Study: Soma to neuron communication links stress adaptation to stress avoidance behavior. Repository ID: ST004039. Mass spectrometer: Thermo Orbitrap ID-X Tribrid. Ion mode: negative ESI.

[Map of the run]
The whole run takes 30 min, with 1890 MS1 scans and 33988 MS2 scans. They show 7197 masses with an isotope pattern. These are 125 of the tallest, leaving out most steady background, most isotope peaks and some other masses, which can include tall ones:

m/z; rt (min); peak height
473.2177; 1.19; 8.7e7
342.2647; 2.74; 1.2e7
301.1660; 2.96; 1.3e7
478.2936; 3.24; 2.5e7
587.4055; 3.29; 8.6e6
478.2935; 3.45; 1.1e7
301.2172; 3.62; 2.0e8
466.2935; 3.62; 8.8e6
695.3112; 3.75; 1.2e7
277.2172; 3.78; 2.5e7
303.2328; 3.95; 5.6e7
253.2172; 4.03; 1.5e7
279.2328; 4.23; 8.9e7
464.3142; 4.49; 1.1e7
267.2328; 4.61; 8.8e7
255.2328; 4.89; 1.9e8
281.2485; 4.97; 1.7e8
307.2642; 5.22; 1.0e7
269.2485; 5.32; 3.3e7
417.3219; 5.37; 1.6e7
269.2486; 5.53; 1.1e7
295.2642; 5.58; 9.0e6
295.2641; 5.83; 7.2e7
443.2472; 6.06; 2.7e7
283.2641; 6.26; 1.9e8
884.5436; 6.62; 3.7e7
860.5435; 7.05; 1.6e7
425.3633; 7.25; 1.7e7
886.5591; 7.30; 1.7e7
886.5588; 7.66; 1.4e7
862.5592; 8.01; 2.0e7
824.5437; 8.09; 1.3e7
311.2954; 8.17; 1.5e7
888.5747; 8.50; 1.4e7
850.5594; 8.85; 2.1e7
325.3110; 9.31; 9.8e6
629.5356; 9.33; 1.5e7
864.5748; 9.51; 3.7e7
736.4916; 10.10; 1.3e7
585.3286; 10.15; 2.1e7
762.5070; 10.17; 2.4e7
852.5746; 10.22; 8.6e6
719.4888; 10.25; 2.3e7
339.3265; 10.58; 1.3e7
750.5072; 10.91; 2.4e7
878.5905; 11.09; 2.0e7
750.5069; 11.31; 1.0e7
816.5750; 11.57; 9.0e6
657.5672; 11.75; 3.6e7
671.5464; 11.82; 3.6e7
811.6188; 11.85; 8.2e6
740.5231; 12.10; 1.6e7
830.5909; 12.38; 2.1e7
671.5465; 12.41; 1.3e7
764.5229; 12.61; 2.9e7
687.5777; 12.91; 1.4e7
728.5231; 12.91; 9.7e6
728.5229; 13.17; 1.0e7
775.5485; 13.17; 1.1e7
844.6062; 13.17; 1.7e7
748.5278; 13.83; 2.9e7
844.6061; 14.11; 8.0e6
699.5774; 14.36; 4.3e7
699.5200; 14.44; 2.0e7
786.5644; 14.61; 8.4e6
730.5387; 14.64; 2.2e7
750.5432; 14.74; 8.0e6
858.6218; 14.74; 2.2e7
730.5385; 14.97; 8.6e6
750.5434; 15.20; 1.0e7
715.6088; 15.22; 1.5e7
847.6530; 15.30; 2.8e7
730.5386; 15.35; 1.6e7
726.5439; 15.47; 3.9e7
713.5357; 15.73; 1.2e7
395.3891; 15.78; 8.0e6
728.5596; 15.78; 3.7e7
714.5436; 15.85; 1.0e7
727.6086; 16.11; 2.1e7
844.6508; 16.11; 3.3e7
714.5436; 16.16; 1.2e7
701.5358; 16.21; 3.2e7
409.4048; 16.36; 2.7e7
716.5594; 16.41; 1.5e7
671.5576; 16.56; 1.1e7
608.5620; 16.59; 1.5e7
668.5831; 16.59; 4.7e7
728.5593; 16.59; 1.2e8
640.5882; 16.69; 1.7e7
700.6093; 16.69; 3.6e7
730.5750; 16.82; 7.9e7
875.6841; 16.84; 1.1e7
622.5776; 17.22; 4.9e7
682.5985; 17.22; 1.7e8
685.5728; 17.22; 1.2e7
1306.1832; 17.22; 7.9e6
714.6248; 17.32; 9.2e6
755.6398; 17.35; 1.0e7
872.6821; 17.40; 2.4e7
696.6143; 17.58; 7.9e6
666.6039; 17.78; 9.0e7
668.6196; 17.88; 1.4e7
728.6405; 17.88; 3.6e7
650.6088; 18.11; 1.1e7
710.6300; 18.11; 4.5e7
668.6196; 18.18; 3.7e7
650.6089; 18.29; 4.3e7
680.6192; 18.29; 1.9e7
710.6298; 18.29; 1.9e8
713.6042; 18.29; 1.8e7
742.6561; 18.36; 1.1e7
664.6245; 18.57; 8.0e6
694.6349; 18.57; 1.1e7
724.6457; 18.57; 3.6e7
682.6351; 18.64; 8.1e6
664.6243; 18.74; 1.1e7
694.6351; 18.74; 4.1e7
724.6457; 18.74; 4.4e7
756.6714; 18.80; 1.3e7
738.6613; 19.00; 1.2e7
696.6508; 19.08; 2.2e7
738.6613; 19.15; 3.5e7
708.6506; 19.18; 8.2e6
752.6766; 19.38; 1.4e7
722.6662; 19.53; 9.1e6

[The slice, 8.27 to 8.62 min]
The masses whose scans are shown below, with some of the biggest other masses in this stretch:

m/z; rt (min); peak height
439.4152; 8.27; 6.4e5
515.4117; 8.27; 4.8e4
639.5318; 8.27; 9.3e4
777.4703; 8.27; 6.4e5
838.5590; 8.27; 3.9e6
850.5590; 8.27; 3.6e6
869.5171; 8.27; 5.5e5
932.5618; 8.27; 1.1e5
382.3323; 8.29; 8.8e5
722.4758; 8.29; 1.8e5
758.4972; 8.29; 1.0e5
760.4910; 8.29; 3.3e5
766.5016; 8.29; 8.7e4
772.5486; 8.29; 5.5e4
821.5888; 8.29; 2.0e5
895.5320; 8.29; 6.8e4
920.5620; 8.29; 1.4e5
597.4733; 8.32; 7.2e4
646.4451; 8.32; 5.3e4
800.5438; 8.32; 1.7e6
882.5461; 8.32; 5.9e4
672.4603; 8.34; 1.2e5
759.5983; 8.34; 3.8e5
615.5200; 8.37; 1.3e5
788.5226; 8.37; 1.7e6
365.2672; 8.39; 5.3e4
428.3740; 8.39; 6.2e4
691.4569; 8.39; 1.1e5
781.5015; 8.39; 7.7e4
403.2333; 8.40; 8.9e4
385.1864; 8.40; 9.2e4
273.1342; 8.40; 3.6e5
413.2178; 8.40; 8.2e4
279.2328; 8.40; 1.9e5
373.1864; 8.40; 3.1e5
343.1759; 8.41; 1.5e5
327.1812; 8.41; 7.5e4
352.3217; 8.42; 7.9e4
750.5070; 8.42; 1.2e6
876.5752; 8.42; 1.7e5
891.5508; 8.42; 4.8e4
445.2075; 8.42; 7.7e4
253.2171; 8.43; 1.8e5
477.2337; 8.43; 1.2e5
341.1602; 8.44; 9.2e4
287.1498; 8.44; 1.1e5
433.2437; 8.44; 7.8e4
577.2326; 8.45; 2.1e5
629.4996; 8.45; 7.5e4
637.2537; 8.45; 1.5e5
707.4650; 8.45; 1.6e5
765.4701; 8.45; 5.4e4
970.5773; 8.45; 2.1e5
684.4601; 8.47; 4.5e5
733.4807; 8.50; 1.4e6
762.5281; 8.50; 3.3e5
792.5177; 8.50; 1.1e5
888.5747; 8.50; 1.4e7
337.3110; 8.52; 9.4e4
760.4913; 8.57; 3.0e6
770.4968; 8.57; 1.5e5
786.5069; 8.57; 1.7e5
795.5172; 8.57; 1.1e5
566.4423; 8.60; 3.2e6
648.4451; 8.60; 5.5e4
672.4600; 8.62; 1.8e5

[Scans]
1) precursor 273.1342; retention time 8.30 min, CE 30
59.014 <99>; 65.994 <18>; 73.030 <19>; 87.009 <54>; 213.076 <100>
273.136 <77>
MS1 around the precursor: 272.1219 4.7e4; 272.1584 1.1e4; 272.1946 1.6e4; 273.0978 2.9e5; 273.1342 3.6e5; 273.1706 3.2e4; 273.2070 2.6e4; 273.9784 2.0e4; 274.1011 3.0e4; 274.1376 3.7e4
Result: Ion formula C13H21O6-; adduct and structure open. Estimated probability 0.99.
Assigned peaks: m/z 273.136 precursor; m/z 213.076 C10H13O5- (C3H8O lost); m/z 87.009 C3H3O3- (C10H18O3 lost); m/z 73.030 C3H5O2-; m/z 59.014 C2H3O2-

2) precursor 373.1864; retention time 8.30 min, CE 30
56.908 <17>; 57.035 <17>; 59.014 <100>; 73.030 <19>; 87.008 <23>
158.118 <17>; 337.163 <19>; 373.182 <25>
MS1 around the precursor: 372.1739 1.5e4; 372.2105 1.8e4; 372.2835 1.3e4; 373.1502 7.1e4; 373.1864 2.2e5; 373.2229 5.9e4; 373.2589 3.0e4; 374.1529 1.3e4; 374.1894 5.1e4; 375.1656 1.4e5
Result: Ion formula C18H29O8-; adduct and structure open. Estimated probability 0.98.
Assigned peaks: m/z 87.008 C3H3O3-; m/z 73.030 C3H5O2-; m/z 59.014 C2H3O2-; m/z 57.035 C3H5O-

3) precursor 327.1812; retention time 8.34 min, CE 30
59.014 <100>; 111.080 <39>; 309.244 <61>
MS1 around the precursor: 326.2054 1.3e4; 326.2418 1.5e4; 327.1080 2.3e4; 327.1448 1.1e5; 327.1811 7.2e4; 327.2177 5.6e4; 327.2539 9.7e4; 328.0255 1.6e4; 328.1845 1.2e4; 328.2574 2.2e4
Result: Ion formula probably C17H27O6-. The spectrum may be mixed.

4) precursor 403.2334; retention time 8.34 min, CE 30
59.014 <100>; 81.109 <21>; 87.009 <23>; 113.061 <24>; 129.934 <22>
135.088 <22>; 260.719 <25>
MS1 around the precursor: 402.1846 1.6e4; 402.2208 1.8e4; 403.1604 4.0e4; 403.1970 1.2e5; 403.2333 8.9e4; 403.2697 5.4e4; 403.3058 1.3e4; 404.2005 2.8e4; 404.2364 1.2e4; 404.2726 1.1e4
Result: Ion formula C20H35O8-; adduct and structure open. Estimated probability 0.97.
Assigned peaks: m/z 113.061 C6H9O2-; m/z 87.009 C3H3O3-; m/z 59.014 C2H3O2-

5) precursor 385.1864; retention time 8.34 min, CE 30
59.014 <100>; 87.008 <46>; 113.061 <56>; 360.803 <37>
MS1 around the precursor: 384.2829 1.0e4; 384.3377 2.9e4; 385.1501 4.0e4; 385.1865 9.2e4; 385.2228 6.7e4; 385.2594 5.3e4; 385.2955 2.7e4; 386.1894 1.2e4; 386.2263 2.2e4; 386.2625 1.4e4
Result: Ion formula C19H29O8-; adduct and structure open. Estimated probability 0.95.
Assigned peaks: m/z 113.061 C6H9O2-; m/z 87.008 C3H3O3-; m/z 59.014 C2H3O2-

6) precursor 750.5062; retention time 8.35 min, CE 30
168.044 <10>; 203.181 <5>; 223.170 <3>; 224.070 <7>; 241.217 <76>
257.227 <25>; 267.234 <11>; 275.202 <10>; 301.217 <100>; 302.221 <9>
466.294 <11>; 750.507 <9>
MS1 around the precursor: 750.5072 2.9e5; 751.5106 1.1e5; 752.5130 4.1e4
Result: Ion C42H73NO8P-, likely [M-H]- of C42H74NO8P; structure open. Estimated probability 1.00.
Assigned peaks: m/z 750.507 precursor; m/z 466.294 C22H45NO7P-; m/z 301.217 C20H29O2-; m/z 275.202 C18H27O2-; m/z 257.227 C19H29-; m/z 241.217 C15H29O2-; m/z 224.070 C7H15NO5P-; m/z 203.181 C15H23-; m/z 168.044 C4H11NO4P-
Candidates for C42H74NO8P [M-H]-, with the chance of each: PE-NMe2(15:0/20:5(5Z,8Z,11Z,14Z,17Z)), CCC=CCC=CCC=CCC=CCC=CCCCC(=O)OC(COC(=O)CCCCCCCCCCCCCC)COP(=O)(O)OCCN(C)C 24%; PE-NMe2(20:5(5Z,8Z,11Z,14Z,17Z)/15:0), CCC=CCC=CCC=CCC=CCC=CCCCC(=O)OCC(COP(=O)(O)OCCN(C)C)OC(=O)CCCCCCCCCCCCCC 23%; not listed 53%

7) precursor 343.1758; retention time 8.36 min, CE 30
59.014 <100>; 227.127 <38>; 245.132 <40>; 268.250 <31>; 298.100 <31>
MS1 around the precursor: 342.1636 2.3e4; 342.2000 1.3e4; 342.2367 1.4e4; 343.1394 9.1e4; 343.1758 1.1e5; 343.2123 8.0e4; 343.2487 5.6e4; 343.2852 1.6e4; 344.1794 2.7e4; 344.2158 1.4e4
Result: Ion formula probably C17H27O7-. The spectrum may be mixed.

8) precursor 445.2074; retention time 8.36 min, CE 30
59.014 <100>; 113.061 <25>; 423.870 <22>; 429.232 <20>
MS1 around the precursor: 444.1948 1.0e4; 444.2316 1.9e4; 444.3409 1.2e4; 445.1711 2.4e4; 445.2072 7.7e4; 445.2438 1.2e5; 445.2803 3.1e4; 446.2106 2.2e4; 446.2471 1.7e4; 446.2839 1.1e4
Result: Ion formula probably C21H33O10-. This scan alone may not settle the call. Estimated probability 0.87. The spectrum may be mixed.
Assigned peaks: m/z 113.061 C6H9O2-; m/z 59.014 C2H3O2-

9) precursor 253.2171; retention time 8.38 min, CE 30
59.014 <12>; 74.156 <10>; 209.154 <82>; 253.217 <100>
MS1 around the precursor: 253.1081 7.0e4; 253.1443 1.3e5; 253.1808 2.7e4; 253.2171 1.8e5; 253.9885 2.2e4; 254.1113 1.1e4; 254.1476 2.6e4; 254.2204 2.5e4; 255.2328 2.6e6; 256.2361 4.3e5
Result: Ion formula C16H29O2-; adduct and structure open. Possibly formed in the source. Estimated probability 1.00. The spectrum may be mixed.
Assigned peaks: m/z 253.217 precursor; m/z 209.154 C13H21O2- (C3H8 lost); m/z 59.014 C2H3O2- (C14H26 lost)

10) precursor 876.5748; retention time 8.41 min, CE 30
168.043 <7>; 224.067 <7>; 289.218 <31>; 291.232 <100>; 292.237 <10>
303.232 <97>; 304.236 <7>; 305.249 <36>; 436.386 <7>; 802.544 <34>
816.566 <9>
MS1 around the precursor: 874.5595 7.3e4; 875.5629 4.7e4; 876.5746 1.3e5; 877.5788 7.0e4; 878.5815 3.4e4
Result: Ion formula C49H83NO10P-; adduct and structure open. Estimated probability 0.99.
Assigned peaks: m/z 305.249 C20H33O2-; m/z 303.232 C20H31O2-; m/z 291.232 C19H31O2-; m/z 168.043 C4H11NO4P-

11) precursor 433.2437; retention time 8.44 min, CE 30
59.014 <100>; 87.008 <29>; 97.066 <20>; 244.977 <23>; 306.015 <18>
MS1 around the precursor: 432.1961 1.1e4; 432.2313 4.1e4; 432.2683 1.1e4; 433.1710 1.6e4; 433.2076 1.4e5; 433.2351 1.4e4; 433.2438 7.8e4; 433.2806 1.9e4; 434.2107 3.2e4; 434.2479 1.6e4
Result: Ion formula probably C21H37O9-. Estimated probability 0.65. The spectrum may be mixed.
Assigned peaks: m/z 97.066 C6H9O-; m/z 87.008 C3H3O3-; m/z 59.014 C2H3O2-

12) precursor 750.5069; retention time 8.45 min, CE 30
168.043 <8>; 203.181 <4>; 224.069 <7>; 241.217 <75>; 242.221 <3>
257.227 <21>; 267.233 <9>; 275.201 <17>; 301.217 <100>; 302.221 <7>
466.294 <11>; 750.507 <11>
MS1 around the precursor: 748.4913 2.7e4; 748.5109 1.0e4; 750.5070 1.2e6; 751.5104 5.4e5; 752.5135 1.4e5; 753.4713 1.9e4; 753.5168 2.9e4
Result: Ion formula C42H73NO8P-; adduct and structure open. Estimated probability 1.00. Class: Glycerophospholipids.
Assigned peaks: m/z 750.507 precursor; m/z 466.294 C22H45NO7P-; m/z 301.217 C20H29O2-; m/z 275.201 C18H27O2-; m/z 267.233 C17H31O2-; m/z 257.227 C19H29-; m/z 241.217 C15H29O2-; m/z 224.069 C7H15NO5P-; m/z 168.043 C4H11NO4P-

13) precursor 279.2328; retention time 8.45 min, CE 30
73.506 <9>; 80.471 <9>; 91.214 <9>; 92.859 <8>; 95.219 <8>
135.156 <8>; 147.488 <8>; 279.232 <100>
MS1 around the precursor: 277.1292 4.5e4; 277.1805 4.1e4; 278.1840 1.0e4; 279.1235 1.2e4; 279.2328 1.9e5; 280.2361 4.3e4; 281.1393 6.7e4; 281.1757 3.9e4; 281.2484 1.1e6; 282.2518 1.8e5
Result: Ion formula C18H31O2-; adduct and structure open. Possibly formed in the source.

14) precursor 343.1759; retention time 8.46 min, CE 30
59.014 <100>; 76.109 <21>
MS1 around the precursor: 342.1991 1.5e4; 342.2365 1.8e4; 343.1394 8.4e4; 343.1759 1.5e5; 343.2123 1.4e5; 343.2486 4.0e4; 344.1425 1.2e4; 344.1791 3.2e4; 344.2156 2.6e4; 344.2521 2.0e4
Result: Ion formula probably C17H27O7-. Estimated probability 0.70. The spectrum may be mixed.
Assigned peaks: m/z 59.014 C2H3O2-

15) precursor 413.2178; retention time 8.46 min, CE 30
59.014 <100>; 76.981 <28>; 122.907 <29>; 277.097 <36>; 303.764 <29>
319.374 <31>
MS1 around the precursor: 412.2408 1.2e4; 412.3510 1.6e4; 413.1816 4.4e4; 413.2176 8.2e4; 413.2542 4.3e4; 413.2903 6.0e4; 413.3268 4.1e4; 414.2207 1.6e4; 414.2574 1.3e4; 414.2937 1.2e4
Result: Ion formula probably C21H33O8-. This scan alone may not settle the call. Much of the strong signal is not assigned to this ion. The spectrum may be mixed.

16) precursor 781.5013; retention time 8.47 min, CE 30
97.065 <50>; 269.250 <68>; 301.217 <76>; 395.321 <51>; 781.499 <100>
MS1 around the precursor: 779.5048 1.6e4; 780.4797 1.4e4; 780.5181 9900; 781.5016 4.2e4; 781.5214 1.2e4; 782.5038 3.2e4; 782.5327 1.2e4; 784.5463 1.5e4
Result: Ion formula probably C43H74O10P-.
Assigned peaks: m/z 781.499 precursor; m/z 301.217 C20H29O2-; m/z 97.065 C6H9O-

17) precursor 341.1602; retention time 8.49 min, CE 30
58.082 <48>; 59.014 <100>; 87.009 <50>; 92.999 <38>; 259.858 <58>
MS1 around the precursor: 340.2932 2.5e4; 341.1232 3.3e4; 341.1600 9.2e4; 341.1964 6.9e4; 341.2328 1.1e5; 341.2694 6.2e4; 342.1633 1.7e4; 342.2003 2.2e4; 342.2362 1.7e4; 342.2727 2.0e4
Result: Ion formula probably C17H25O7-. Estimated probability 0.89. The spectrum may be mixed.
Assigned peaks: m/z 87.009 C3H3O3-; m/z 59.014 C2H3O2-

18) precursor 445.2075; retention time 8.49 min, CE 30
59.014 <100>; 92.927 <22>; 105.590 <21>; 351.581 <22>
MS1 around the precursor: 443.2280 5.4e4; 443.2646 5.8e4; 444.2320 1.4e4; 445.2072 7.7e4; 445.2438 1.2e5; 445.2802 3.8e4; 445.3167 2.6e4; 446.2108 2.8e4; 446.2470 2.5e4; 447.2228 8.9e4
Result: Ion formula probably C21H33O10-. This scan alone may not settle the call. Estimated probability 0.90. The spectrum may be mixed.
Assigned peaks: m/z 59.014 C2H3O2-

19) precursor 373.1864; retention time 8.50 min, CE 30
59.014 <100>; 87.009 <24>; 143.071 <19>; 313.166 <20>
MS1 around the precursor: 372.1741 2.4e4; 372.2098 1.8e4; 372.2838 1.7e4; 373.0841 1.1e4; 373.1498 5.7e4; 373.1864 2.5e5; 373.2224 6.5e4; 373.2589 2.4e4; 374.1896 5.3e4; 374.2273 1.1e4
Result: Ion formula C18H29O8-; adduct and structure open. Estimated probability 0.98.
Assigned peaks: m/z 313.166 C16H25O6- (C2H4O2 lost); m/z 143.071 C7H11O3-; m/z 87.009 C3H3O3-; m/z 59.014 C2H3O2-

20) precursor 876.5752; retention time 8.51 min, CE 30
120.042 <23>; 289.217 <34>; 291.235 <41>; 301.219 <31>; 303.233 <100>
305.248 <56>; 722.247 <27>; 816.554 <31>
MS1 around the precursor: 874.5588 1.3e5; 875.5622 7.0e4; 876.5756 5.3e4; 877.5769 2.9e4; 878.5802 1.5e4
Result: The fragments point to phosphatidylcholine: PC 20:3_20:4, C48H82NO8P, [M+HCOO]-.
Assigned peaks: m/z 816.554 C47H79NO8P- (C2H4O2 lost); m/z 305.248 C20H33O2-; m/z 303.233 C20H31O2-; m/z 289.217 C19H29O2-

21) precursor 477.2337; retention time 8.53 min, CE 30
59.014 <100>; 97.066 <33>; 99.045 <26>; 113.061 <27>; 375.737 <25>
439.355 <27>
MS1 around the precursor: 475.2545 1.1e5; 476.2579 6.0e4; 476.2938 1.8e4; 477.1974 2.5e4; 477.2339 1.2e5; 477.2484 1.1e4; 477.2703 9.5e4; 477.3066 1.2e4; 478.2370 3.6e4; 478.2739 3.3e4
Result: Ion formula C22H37O11-; adduct and structure open. Estimated probability 0.96.
Assigned peaks: m/z 113.061 C6H9O2-; m/z 99.045 C5H7O2-; m/z 97.066 C6H9O-; m/z 59.014 C2H3O2-

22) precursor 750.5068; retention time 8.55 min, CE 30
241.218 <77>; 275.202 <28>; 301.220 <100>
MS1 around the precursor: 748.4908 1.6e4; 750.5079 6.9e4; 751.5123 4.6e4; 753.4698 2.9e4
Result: Ion formula C42H73NO8P-; adduct and structure open. Estimated probability 1.00.
Assigned peaks: m/z 275.202 C18H27O2-; m/z 241.218 C15H29O2-

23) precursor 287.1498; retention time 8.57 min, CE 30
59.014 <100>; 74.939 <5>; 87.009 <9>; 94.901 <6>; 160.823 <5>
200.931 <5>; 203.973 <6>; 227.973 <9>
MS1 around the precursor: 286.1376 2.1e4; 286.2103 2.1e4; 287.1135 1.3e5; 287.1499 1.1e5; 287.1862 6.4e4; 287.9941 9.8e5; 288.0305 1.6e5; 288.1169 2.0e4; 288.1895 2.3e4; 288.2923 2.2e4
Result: Ion formula probably C14H23O6-. Estimated probability 0.57. The spectrum may be mixed.
Assigned peaks: m/z 87.009 C3H3O3-; m/z 59.014 C2H3O2-

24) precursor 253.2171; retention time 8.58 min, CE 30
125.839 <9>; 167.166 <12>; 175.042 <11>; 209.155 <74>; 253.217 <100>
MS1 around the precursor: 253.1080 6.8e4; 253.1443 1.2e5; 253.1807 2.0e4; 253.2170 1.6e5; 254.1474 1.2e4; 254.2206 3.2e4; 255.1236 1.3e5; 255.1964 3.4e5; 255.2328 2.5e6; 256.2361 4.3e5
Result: Ion formula C16H29O2-; adduct and structure open. Possibly formed in the source. Estimated probability 1.00.
Assigned peaks: m/z 253.217 precursor; m/z 209.155 C13H21O2- (C3H8 lost)

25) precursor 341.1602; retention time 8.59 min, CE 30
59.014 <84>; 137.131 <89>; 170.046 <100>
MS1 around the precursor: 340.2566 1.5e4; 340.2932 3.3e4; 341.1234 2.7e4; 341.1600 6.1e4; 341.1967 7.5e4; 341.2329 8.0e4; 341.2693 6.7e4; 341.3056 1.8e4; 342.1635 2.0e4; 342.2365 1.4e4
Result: Ion formula C17H25O7-; adduct and structure open. This scan alone may not settle the call. The spectrum may be mixed.

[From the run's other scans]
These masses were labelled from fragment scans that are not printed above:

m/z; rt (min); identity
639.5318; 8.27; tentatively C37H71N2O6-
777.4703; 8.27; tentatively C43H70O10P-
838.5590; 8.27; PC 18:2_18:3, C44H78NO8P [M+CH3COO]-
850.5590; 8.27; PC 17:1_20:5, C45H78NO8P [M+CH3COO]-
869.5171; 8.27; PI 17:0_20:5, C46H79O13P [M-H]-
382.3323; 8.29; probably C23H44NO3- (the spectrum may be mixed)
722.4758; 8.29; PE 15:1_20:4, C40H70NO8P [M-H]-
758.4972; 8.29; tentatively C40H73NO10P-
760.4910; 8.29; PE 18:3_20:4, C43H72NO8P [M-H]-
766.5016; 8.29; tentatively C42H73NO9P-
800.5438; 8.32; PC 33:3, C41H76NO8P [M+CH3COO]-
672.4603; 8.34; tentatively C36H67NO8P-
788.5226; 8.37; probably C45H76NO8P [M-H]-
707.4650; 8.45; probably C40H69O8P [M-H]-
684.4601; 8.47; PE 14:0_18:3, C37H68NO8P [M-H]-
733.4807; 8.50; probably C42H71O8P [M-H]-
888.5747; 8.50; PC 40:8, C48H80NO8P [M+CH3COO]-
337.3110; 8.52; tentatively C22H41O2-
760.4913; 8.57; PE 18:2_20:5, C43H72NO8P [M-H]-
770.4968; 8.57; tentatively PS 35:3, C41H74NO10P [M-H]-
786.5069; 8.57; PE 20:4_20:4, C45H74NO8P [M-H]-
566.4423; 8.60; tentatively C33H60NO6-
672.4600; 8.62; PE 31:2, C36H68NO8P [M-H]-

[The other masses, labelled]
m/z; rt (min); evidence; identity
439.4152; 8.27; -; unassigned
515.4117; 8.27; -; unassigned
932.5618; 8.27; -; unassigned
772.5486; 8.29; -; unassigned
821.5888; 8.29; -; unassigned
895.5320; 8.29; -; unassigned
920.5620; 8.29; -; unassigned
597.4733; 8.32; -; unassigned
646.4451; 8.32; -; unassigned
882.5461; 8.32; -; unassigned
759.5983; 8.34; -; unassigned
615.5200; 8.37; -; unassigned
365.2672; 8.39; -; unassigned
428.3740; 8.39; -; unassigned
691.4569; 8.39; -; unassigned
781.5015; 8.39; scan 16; tentatively C43H74O10P-
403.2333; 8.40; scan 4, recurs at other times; C20H35O8- (perhaps background, or a peak's tail)
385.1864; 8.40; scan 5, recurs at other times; C19H29O8- (perhaps background, or a peak's tail)
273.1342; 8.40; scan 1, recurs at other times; C13H21O6- (perhaps background, or a peak's tail)
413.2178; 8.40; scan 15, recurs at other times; tentatively C21H33O8- (the spectrum may be mixed) (perhaps background, or a peak's tail)
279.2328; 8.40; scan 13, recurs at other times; probably C18H31O2- (perhaps background, or a peak's tail)
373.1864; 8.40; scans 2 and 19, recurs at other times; C18H29O8- (perhaps background, or a peak's tail)
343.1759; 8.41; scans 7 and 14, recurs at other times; tentatively C17H27O7- (the spectrum may be mixed) (perhaps background, or a peak's tail)
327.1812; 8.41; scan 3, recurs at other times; tentatively C17H27O6- (the spectrum may be mixed) (perhaps background, or a peak's tail)
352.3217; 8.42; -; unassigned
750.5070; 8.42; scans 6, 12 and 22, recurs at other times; probably C42H74NO8P [M-H]- (perhaps background, or a peak's tail)
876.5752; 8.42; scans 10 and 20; PC 20:3_20:4, C48H82NO8P [M+HCOO]-
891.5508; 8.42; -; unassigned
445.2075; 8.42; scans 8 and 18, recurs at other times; tentatively C21H33O10- (the spectrum may be mixed) (perhaps background, or a peak's tail)
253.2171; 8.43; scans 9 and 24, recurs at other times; C16H29O2- (the spectrum may be mixed) (perhaps background, or a peak's tail)
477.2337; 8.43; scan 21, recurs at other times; C22H37O11- (perhaps background, or a peak's tail)
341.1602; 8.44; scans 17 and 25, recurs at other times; tentatively C17H25O7- (the spectrum may be mixed) (perhaps background, or a peak's tail)
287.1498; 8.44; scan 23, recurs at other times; tentatively C14H23O6- (the spectrum may be mixed) (perhaps background, or a peak's tail)
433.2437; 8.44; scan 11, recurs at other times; tentatively C21H37O9- (the spectrum may be mixed) (perhaps background, or a peak's tail)
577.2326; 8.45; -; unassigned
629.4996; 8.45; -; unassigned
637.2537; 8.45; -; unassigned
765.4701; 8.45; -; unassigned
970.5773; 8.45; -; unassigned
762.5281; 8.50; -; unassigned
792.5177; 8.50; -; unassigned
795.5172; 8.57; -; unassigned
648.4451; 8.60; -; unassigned